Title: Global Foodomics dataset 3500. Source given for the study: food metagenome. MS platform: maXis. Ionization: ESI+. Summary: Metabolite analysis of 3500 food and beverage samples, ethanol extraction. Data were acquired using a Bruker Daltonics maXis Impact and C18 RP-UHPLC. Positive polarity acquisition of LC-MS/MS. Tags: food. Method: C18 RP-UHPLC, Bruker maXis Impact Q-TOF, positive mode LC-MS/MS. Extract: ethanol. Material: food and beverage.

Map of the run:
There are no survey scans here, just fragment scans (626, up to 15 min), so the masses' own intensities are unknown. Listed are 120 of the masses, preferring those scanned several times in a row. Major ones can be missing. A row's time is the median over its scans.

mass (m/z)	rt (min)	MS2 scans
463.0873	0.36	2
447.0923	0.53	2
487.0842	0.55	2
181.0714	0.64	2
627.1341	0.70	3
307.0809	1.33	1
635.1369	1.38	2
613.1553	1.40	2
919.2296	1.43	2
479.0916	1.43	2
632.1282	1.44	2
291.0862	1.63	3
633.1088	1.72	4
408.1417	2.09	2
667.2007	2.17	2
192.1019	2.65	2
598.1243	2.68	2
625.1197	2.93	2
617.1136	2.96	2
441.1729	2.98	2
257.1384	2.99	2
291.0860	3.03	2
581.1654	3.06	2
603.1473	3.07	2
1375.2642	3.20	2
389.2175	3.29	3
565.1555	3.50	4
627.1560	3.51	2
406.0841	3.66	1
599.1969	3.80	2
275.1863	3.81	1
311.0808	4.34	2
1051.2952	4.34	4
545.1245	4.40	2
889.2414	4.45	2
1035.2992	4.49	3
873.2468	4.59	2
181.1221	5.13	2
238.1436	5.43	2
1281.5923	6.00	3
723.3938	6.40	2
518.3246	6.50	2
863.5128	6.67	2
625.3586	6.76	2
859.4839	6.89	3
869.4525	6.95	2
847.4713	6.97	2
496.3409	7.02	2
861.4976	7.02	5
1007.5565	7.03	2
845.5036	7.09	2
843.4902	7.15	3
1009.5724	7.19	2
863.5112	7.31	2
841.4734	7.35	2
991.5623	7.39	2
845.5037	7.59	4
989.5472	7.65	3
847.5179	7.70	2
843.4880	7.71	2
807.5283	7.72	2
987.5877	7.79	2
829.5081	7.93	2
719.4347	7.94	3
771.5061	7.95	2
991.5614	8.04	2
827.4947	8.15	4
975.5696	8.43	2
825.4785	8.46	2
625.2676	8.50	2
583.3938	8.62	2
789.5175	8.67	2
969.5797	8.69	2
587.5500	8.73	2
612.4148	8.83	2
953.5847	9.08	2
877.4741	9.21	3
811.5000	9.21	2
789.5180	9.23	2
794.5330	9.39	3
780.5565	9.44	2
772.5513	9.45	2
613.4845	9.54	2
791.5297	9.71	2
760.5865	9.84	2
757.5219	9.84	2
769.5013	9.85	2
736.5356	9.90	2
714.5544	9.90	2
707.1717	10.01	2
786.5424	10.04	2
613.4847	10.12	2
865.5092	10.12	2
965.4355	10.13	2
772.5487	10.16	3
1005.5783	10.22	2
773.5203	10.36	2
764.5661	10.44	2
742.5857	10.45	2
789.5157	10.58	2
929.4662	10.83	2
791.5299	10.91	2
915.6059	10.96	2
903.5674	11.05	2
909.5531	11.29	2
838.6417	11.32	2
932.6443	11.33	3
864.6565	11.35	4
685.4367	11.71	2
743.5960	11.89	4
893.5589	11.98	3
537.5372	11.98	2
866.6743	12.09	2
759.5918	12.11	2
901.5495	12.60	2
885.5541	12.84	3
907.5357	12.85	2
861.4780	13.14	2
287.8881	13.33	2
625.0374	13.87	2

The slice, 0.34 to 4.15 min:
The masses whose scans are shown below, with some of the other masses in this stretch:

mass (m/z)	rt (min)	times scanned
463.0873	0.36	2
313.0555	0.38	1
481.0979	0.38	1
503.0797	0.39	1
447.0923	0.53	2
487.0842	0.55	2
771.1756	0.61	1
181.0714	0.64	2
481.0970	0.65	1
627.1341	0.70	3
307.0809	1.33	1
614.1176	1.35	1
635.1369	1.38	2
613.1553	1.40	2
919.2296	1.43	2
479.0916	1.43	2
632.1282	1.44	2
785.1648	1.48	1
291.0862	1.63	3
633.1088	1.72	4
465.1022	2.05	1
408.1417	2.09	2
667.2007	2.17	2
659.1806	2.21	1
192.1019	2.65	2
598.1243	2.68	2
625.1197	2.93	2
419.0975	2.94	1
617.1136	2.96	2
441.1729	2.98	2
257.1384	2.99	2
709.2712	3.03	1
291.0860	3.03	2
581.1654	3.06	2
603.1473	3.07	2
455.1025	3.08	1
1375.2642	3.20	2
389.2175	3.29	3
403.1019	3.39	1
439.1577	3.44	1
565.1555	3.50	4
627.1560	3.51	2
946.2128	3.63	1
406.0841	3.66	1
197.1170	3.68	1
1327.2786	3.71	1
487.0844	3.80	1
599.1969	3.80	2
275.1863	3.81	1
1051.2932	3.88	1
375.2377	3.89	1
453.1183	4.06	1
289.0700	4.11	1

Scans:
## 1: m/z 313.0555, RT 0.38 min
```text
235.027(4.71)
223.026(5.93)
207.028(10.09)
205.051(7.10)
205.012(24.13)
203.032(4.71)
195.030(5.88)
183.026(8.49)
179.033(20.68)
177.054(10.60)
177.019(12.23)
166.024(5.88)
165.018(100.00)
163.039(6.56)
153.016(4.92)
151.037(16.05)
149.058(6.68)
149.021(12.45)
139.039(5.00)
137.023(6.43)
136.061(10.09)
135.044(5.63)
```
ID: Likely formula C13H12O9 ([M+H]+, ion C13H13O9+).
Peak assignments:
135.044 C8H7O2+
137.023 C7H5O3+
139.039 C7H7O3+
163.039 C9H7O3+
165.018 C8H5O4+
177.054 C10H9O3+
179.033 C9H7O4+
203.032 C11H7O4+
207.028 C10H7O5+

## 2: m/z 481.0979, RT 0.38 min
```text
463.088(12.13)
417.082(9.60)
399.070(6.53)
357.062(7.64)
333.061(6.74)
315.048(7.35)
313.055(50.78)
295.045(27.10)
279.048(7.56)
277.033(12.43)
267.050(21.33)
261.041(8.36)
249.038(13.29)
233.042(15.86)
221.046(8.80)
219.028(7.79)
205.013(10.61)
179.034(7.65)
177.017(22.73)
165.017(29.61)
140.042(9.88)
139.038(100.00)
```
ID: Tentatively O=C1OC(C(O)CO)C2(O)Oc3cc(O)c4c(c3C12O)OC(c1cc(O)c(O)c(O)c1)C(O)C4 (C21H20O13, [M+H]+).
Peak assignments:
139.038 C7H7O3+
165.017 C8H5O4+
177.017 C9H5O4+
179.034 C9H7O4+
219.028 C11H7O5+
249.038 C12H9O6+
261.041 C13H9O6+
267.050 C12H11O7+
277.033 C13H9O7+
279.048 C13H11O7+
295.045 C13H11O8+
313.055 C13H13O9+
315.048 C16H11O7+
333.061 C16H13O8+
399.070 C20H15O9+
417.082 C20H17O10+ (CH2O2 + H2O lost)
463.088 C21H19O12+ (H2O lost)
Structure candidates for C21H20O13 [M+H]+, most likely first:
O=C1OC(C(O)CO)C2(O)Oc3cc(O)c4c(c3C12O)OC(c1cc(O)c(O)c(O)c1)C(O)C4 (0.56)
O=C1OC(C(O)COc2c(O)cc(O)c3c2OC(c2cc(O)c(O)c(O)c2)C(O)C3)C(O)=C1O (0.04)
not listed (0.40)

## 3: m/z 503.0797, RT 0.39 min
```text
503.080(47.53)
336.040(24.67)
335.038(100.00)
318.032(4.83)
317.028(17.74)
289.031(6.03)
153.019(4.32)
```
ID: Elutes with scan 2, and the two masses fit one molecule, C21H20O13, as [M+H]+ there and [M+Na]+ here. The ion is then C21H20NaO13+.
Peak assignments:
153.019 C7H5O4+
289.031 C12H10NaO7+
503.080 C21H20NaO13+ (precursor)

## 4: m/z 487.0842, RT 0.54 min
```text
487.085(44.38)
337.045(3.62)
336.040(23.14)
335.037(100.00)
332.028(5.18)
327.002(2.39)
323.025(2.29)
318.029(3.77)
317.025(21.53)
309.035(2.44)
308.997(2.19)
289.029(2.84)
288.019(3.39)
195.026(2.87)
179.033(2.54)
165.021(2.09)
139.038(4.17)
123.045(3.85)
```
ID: Ion formula probably C21H20NaO12+.
Peak assignments:
139.038 C7H7O3+
317.025 C13H10NaO8+
487.085 C21H20NaO12+ (precursor)

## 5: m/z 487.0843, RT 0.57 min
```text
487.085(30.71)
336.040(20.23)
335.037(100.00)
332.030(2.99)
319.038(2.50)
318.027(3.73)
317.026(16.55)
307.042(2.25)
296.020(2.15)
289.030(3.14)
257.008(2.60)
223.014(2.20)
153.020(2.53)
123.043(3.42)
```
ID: Ion formula probably C21H20NaO12+.
Peak assignments:
317.026 C13H10NaO8+
335.037 C13H12NaO9+
487.085 C21H20NaO12+ (precursor)

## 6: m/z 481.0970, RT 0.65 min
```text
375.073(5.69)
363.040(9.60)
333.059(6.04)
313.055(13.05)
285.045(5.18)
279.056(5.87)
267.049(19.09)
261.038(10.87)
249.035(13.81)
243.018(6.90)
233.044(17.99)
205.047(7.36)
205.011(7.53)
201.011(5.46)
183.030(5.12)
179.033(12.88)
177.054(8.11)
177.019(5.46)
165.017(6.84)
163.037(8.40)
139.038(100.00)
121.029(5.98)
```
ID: Likely formula C21H20O13 ([M+H]+, ion C21H21O13+).
Peak assignments:
121.029 C7H5O2+
139.038 C7H7O3+
165.017 C8H5O4+
177.019 C9H5O4+
177.054 C10H9O3+
179.033 C9H7O4+
183.030 C8H7O5+
233.044 C12H9O5+
261.038 C13H9O6+
267.049 C12H11O7+
285.045 C8H13O11+
313.055 C13H13O9+
333.059 C16H13O8+
375.073 C18H15O9+
Structure candidates for C21H20O13 [M+H]+, most likely first:
O=C1OC(C(O)CO)C2(O)Oc3cc(O)c4c(c3C12O)OC(c1cc(O)c(O)c(O)c1)C(O)C4 (0.29)
not listed (0.71)

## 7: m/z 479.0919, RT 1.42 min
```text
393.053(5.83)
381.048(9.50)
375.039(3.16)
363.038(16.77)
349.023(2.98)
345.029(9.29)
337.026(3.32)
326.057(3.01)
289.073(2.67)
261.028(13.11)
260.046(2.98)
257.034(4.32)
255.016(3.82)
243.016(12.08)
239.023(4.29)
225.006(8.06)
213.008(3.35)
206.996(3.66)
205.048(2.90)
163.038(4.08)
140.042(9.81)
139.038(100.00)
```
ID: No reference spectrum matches. No confident formula.

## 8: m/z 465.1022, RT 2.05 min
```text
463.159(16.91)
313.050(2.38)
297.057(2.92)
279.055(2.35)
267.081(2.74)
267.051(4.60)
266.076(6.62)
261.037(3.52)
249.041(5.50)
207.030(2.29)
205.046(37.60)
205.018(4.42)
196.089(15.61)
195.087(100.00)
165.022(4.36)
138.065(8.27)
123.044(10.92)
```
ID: Ion formula probably C21H21O12+. This scan alone may not settle the call.

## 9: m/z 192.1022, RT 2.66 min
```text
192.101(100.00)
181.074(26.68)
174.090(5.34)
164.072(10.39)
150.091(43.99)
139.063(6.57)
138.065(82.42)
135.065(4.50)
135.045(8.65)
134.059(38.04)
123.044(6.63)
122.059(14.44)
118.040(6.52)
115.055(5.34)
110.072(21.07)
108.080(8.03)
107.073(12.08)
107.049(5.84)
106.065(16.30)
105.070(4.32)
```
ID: Ion formula C11H14NO2+; adduct and structure open. This scan alone may not settle the call.
Peak assignments:
105.070 C8H9+ (C3H5NO2 lost)
106.065 C7H8N+ (C4H6O2 lost)
107.049 C7H7O+ (C4H7NO lost)
107.073 C7H9N+•
108.080 C7H10N+ (C4H4O2 lost)
115.055 C9H7+ (C2H7NO2 lost)
122.059 C7H8NO+ (C4H6O lost)
123.044 C7H7O2+ (C4H7N lost)
134.059 C8H8NO+ (C3H6O lost)
135.045 C8H7O2+ (C3H7N lost)
150.091 C9H12NO+ (C2H2O lost)
174.090 C11H12NO+ (H2O lost)
192.101 C11H14NO2+ (precursor)

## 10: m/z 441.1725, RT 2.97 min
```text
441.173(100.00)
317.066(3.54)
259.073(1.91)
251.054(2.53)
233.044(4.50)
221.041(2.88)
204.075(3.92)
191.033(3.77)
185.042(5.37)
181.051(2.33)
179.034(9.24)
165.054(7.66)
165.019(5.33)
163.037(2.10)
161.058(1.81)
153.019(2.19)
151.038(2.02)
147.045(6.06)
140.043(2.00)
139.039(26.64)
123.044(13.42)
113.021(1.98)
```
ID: [M+Na]+ of C19H30O10; a weak lead is COc1cc(CCCO)ccc1OC(CO)COC1OC(CO)C(O)C(O)C1O or something close to it.
Peak assignments:
113.021 C3H6NaO3+
123.044 C7H7O2+
139.039 C7H7O3+
151.038 C8H7O3+
161.058 C8H10NaO2+
165.019 C8H5O4+
165.054 C9H9O3+
179.034 C9H7O4+
185.042 C6H10NaO5+
191.033 C10H7O4+
204.075 C10H13NaO3+•
221.041 C9H10NaO5+
233.044 C12H9O5+
251.054 C10H12NaO6+
441.173 C19H30NaO10+ (precursor)
Structure candidates for C19H30O10 [M+Na]+, most likely first:
COc1cc(CCCO)ccc1OC(CO)COC1OC(CO)C(O)C(O)C1O (0.11)
not listed (0.89)

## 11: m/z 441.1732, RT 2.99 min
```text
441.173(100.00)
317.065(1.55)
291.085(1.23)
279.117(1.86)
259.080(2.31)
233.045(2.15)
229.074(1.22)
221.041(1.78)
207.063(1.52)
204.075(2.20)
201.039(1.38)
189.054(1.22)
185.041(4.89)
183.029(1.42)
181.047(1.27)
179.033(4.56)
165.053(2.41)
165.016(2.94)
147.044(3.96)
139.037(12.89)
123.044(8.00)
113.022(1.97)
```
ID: [M+Na]+ of C19H30O10; a weak lead is COc1cc(CCCO)ccc1OC(CO)COC1OC(CO)C(O)C(O)C1O or something close to it.
Peak assignments:
113.022 C3H6NaO3+
123.044 C7H7O2+
139.037 C5H8NaO3+
147.044 C9H7O2+
165.016 C6H6NaO4+
165.053 C7H10NaO3+
179.033 C9H7O4+
181.047 C7H10NaO4+
183.029 C8H7O5+
185.041 C6H10NaO5+
189.054 C11H9O3+
201.039 C8H9O6+
204.075 C10H13NaO3+•
207.063 C9H12NaO4+
221.041 C9H10NaO5+
233.045 C12H9O5+
259.080 C11H15O7+
291.085 C13H16NaO6+
441.173 C19H30NaO10+ (precursor)
Structure candidates for C19H30O10 [M+Na]+, most likely first:
COc1cc(CCCO)ccc1OC(CO)COC1OC(CO)C(O)C(O)C1O (0.10)
not listed (0.90)

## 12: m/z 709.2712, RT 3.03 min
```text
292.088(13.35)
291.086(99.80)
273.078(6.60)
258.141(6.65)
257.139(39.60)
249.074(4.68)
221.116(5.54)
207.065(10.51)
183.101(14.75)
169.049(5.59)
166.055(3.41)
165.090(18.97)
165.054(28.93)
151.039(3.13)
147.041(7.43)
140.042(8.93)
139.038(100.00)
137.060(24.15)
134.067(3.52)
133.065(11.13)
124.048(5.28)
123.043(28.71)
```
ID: Ion formula probably C34H45O16+.
Peak assignments:
123.043 C7H7O2+
133.065 C9H9O+
137.060 C8H9O2+
139.038 C7H7O3+
165.054 C9H9O3+
165.090 C10H13O2+
169.049 C8H9O4+
183.101 C10H15O3+
207.065 C11H11O4+
221.116 C13H17O3+
257.139 C13H21O5+
291.086 C15H15O6+

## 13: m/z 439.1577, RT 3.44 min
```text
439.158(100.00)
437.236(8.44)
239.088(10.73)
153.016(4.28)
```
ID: [M+Na]+ of C19H28O10; probably Glucopyranoside, 2-phenylethyl 2-O-beta-D-xylopyranosyl-, OCC1OC(OCCc2ccccc2)C(OC2OCC(O)C(O)C2O)C(O)C1O or a near isomer. Another ion of the same compound would help confirm this.
Peak assignments:
153.016 C5H6NaO4+
239.088 C10H16NaO5+
439.158 C19H28NaO10+ (precursor)

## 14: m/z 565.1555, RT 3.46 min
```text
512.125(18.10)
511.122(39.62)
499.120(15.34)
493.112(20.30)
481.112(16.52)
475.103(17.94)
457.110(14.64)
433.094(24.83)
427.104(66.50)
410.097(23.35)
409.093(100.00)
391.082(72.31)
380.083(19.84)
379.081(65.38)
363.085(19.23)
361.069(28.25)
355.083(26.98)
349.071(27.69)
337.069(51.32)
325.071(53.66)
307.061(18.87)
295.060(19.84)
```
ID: Ion formula C26H29O14+; adduct and structure open.

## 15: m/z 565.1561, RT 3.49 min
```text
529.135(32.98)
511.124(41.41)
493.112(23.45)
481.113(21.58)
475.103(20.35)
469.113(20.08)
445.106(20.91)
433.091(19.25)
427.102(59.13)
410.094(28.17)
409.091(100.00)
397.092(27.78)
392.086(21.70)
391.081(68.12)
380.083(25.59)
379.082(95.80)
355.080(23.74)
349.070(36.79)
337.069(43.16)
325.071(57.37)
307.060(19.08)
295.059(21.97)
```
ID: Ion formula C26H29O14+; adduct and structure open.
Peak assignments:
295.059 C17H11O5+
307.060 C18H11O5+
325.071 C18H13O6+
337.069 C19H13O6+
355.080 C19H15O7+
397.092 C21H17O8+
427.102 C22H19O9+
433.091 C24H17O8+
469.113 C24H21O10+
475.103 C26H19O9+
481.113 C25H21O10+
493.112 C26H21O10+
511.124 C26H23O11+ (3 H2O lost)
529.135 C26H25O12+ (2 H2O lost)

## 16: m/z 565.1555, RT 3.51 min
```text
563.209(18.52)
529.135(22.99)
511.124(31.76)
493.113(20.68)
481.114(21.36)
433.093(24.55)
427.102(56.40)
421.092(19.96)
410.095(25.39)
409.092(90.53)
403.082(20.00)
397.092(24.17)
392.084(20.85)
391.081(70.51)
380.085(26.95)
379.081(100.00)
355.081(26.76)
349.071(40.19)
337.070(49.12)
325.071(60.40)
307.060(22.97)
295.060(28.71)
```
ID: Ion formula C26H29O14+; adduct and structure open. Class: Flavonoids.
Peak assignments:
295.060 C17H11O5+
307.060 C18H11O5+
325.071 C18H13O6+
337.070 C19H13O6+
355.081 C19H15O7+
397.092 C21H17O8+
403.082 C23H15O7+
421.092 C23H17O8+
427.102 C22H19O9+
433.093 C24H17O8+
481.114 C25H21O10+
493.113 C26H21O10+
511.124 C26H23O11+ (3 H2O lost)
529.135 C26H25O12+ (2 H2O lost)

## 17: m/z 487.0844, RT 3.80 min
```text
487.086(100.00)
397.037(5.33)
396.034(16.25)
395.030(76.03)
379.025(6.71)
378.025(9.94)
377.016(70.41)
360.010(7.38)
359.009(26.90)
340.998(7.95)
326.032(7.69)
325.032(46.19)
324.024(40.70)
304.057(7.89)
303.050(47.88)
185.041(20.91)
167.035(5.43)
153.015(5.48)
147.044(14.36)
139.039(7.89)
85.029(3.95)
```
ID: Ion formula C21H20NaO12+; adduct and structure open.

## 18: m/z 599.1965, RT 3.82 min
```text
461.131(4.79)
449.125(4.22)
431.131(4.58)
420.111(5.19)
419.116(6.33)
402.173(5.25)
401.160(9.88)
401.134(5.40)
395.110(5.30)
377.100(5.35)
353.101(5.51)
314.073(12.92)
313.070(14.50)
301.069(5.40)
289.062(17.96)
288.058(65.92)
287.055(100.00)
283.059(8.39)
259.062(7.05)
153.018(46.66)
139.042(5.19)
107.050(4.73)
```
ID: [M+H]+ of C27H34O15, probably Phloretin + C-Hex, C-Hex, O=C(CCc1ccc(O)cc1)c1c(O)c(C2OC(CO)C(O)C(O)C2O)c(O)c(C2OC(CO)C(O)C(O)C2O)c1O. This scan alone may not settle the call.
Peak assignments:
153.018 C7H5O4+
283.059 C16H11O5+
287.055 C15H11O6+
301.069 C16H13O6+
313.070 C17H13O6+
401.160 C22H25O7+
419.116 C17H23O12+
431.131 C22H23O9+
461.131 C19H25O13+
Structure candidates for C27H34O15 [M+H]+, most likely first:
Phloretin + C-Hex, C-Hex, O=C(CCc1ccc(O)cc1)c1c(O)c(C2OC(CO)C(O)C(O)C2O)c(O)c(C2OC(CO)C(O)C(O)C2O)c1O (0.70)
O=C(CCc1cc(C2OC(CO)C(O)C(O)C2O)c(O)c(C2OC(CO)C(O)C(O)C2O)c1)c1c(O)cc(O)cc1O (0.03)
not listed (0.27)

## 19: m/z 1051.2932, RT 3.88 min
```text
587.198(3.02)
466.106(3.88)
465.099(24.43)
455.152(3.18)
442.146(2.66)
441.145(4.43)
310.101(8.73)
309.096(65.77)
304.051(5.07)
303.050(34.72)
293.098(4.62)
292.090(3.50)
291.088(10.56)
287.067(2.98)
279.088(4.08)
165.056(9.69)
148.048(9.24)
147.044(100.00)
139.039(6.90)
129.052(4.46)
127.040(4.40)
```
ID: Likely formula C47H54O27 ([M+H]+, ion C47H55O27+).
Peak assignments:
139.039 C7H7O3+
147.044 C9H7O2+
303.050 C15H11O7+
309.096 C15H17O7+
Structure candidates for C47H54O27 [M+H]+, most likely first:
Camelliquercetiside A, CC1OC(OCC2OC(Oc3c(-c4ccc(O)c(O)c4)oc4cc(O)cc(O)c4c3=O)C(OC(=O)C=Cc3ccc(O)cc3)C(OC3OCC(O)C(O)C3O)C2O)C(O)C(OC2OC(CO)C(O)C(O)C2O)C1O (0.11)
not listed (0.89)

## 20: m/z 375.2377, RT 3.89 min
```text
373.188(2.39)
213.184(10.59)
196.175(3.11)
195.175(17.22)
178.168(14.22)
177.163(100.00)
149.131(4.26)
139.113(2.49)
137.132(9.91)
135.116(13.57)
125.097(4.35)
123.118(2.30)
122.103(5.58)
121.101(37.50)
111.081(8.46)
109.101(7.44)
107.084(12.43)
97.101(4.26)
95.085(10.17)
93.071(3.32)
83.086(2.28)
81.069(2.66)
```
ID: [M+H]+ of C19H34O7; a weak lead is Tsangane L 3-glucoside, CC1=C(CCC(C)O)C(C)(C)CC(OC2OC(CO)C(O)C(O)C2O)C1 or something close to it. Class: Prenol lipids.
Peak assignments:
95.085 C7H11+
97.101 C7H13+
109.101 C8H13+
111.081 C7H11O+
121.101 C9H13+
125.097 C8H13O+
135.116 C10H15+
137.132 C10H17+
177.163 C13H21+
195.175 C13H23O+
213.184 C13H25O2+
Structure candidates for C19H34O7 [M+H]+, most likely first:
Tsangane L 3-glucoside, CC1=C(CCC(C)O)C(C)(C)CC(OC2OC(CO)C(O)C(O)C2O)C1 (0.34)
CC1=C(CCC(C)OC2OC(CO)C(O)C(O)C2O)C(C)(C)CC(O)C1 (0.12)
not listed (0.54)

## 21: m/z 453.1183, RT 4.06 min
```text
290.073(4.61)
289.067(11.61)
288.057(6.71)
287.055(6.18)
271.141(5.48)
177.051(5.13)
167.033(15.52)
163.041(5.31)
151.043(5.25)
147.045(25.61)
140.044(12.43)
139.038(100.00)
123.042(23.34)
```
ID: [M+H]+ of C24H20O9; a weak lead is Epigallocatechin 3-O-p-coumarate, O=C(C=Cc1ccc(O)cc1)OC1Cc2c(O)cc(O)cc2OC1c1cc(O)c(O)c(O)c1 or something close to it.
Peak assignments:
139.038 C7H7O3+
147.045 C9H7O2+
167.033 C8H7O4+
287.055 C15H11O6+
Structure candidates for C24H20O9 [M+H]+, most likely first:
Epigallocatechin 3-O-p-coumarate, O=C(C=Cc1ccc(O)cc1)OC1Cc2c(O)cc(O)cc2OC1c1cc(O)c(O)c(O)c1 (0.38)
not listed (0.62)

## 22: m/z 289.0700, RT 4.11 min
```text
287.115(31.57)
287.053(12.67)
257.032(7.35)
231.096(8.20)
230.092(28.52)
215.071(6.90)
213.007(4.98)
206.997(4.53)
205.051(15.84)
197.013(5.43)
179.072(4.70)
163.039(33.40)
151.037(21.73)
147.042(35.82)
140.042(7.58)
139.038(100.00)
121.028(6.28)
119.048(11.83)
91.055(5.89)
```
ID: Ion formula C15H13O6+; adduct and structure open. This scan alone may not settle the call.

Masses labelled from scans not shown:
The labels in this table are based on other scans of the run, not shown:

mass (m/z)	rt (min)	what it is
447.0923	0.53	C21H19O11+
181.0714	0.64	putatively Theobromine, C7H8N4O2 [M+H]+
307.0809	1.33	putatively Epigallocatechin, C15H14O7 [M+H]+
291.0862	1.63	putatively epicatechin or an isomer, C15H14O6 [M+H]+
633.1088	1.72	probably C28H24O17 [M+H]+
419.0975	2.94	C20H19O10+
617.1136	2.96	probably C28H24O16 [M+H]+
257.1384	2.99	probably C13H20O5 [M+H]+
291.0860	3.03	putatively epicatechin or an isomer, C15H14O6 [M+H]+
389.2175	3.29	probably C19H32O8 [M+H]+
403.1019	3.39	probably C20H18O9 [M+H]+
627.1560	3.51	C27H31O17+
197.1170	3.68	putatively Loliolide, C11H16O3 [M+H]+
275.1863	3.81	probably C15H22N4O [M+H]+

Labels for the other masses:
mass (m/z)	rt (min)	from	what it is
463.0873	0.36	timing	probably [M+H-H2O]+ of the molecule that gives 481.0979 (C21H20O13)
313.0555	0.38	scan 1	probably C13H12O9 [M+H]+
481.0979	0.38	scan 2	tentatively O=C1OC(C(O)CO)C2(O)Oc3cc(O)c4c(c3C12O)OC(c1cc(O)c(O)c(O)c1)C(O)C4, C21H20O13 [M+H]+
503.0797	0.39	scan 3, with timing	probably [M+Na]+ of the molecule that gives 481.0979 (C21H20O13)
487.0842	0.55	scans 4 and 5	tentatively C21H20NaO12+
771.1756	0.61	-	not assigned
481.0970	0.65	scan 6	probably C21H20O13 [M+H]+
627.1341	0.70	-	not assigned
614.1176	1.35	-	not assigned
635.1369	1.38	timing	probably [2M+Na]+ of the molecule that gives 307.0809 (putatively Epigallocatechin)
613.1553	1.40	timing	probably [2M+H]+ of the molecule that gives 307.0809 (putatively Epigallocatechin)
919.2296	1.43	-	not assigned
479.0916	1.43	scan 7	not assigned
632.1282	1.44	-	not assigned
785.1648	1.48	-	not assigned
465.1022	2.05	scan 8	tentatively C21H21O12+
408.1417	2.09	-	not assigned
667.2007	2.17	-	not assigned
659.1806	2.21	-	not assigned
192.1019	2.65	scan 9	probably C11H14NO2+
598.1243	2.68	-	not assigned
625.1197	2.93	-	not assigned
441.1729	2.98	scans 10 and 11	tentatively COc1cc(CCCO)ccc1OC(CO)COC1OC(CO)C(O)C(O)C1O or an isomer, C19H30O10 [M+Na]+
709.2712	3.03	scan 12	tentatively C34H45O16+
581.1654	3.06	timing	probably [2M+H]+ of the molecule that gives 291.0860 (putatively epicatechin or an isomer)
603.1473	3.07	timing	probably [2M+Na]+ of the molecule that gives 291.0860 (putatively epicatechin or an isomer)
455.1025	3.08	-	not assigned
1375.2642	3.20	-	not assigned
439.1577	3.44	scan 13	likely Glucopyranoside, 2-phenylethyl 2-O-beta-D-xylopyranosyl- or an isomer, C19H28O10 [M+Na]+
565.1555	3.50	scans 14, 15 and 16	probably C26H29O14+
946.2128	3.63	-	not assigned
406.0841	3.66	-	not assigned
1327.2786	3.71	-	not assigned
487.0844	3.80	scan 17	probably C21H20NaO12+
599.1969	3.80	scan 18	likely Phloretin + C-Hex, C-Hex, C27H34O15 [M+H]+
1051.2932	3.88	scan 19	probably C47H54O27 [M+H]+
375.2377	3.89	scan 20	tentatively Tsangane L 3-glucoside or an isomer, C19H34O7 [M+H]+
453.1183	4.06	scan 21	tentatively Epigallocatechin 3-O-p-coumarate or an isomer, C24H20O9 [M+H]+
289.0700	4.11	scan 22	probably C15H13O6+

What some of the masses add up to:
- At 0.38 min, 3 masses probably come from one molecule, tentatively O=C1OC(C(O)CO)C2(O)Oc3cc(O)c4c(c3C12O)OC(c1cc(O)c(O)c(O)c1)C(O)C4 (C21H20O13): 481.0979 [M+H]+, 503.0797 [M+Na]+ and 463.0873 [M+H-H2O]+.
- At 1.33 min, 3 masses probably come from one molecule, putatively Epigallocatechin (C15H14O7): 307.0809 [M+H]+, 613.1553 [2M+H]+ and 635.1369 [2M+Na]+.
- At 3.03 min, 3 masses probably come from one molecule, putatively epicatechin or an isomer (C15H14O6): 291.0860 [M+H]+, 581.1654 [2M+H]+ and 603.1473 [2M+Na]+.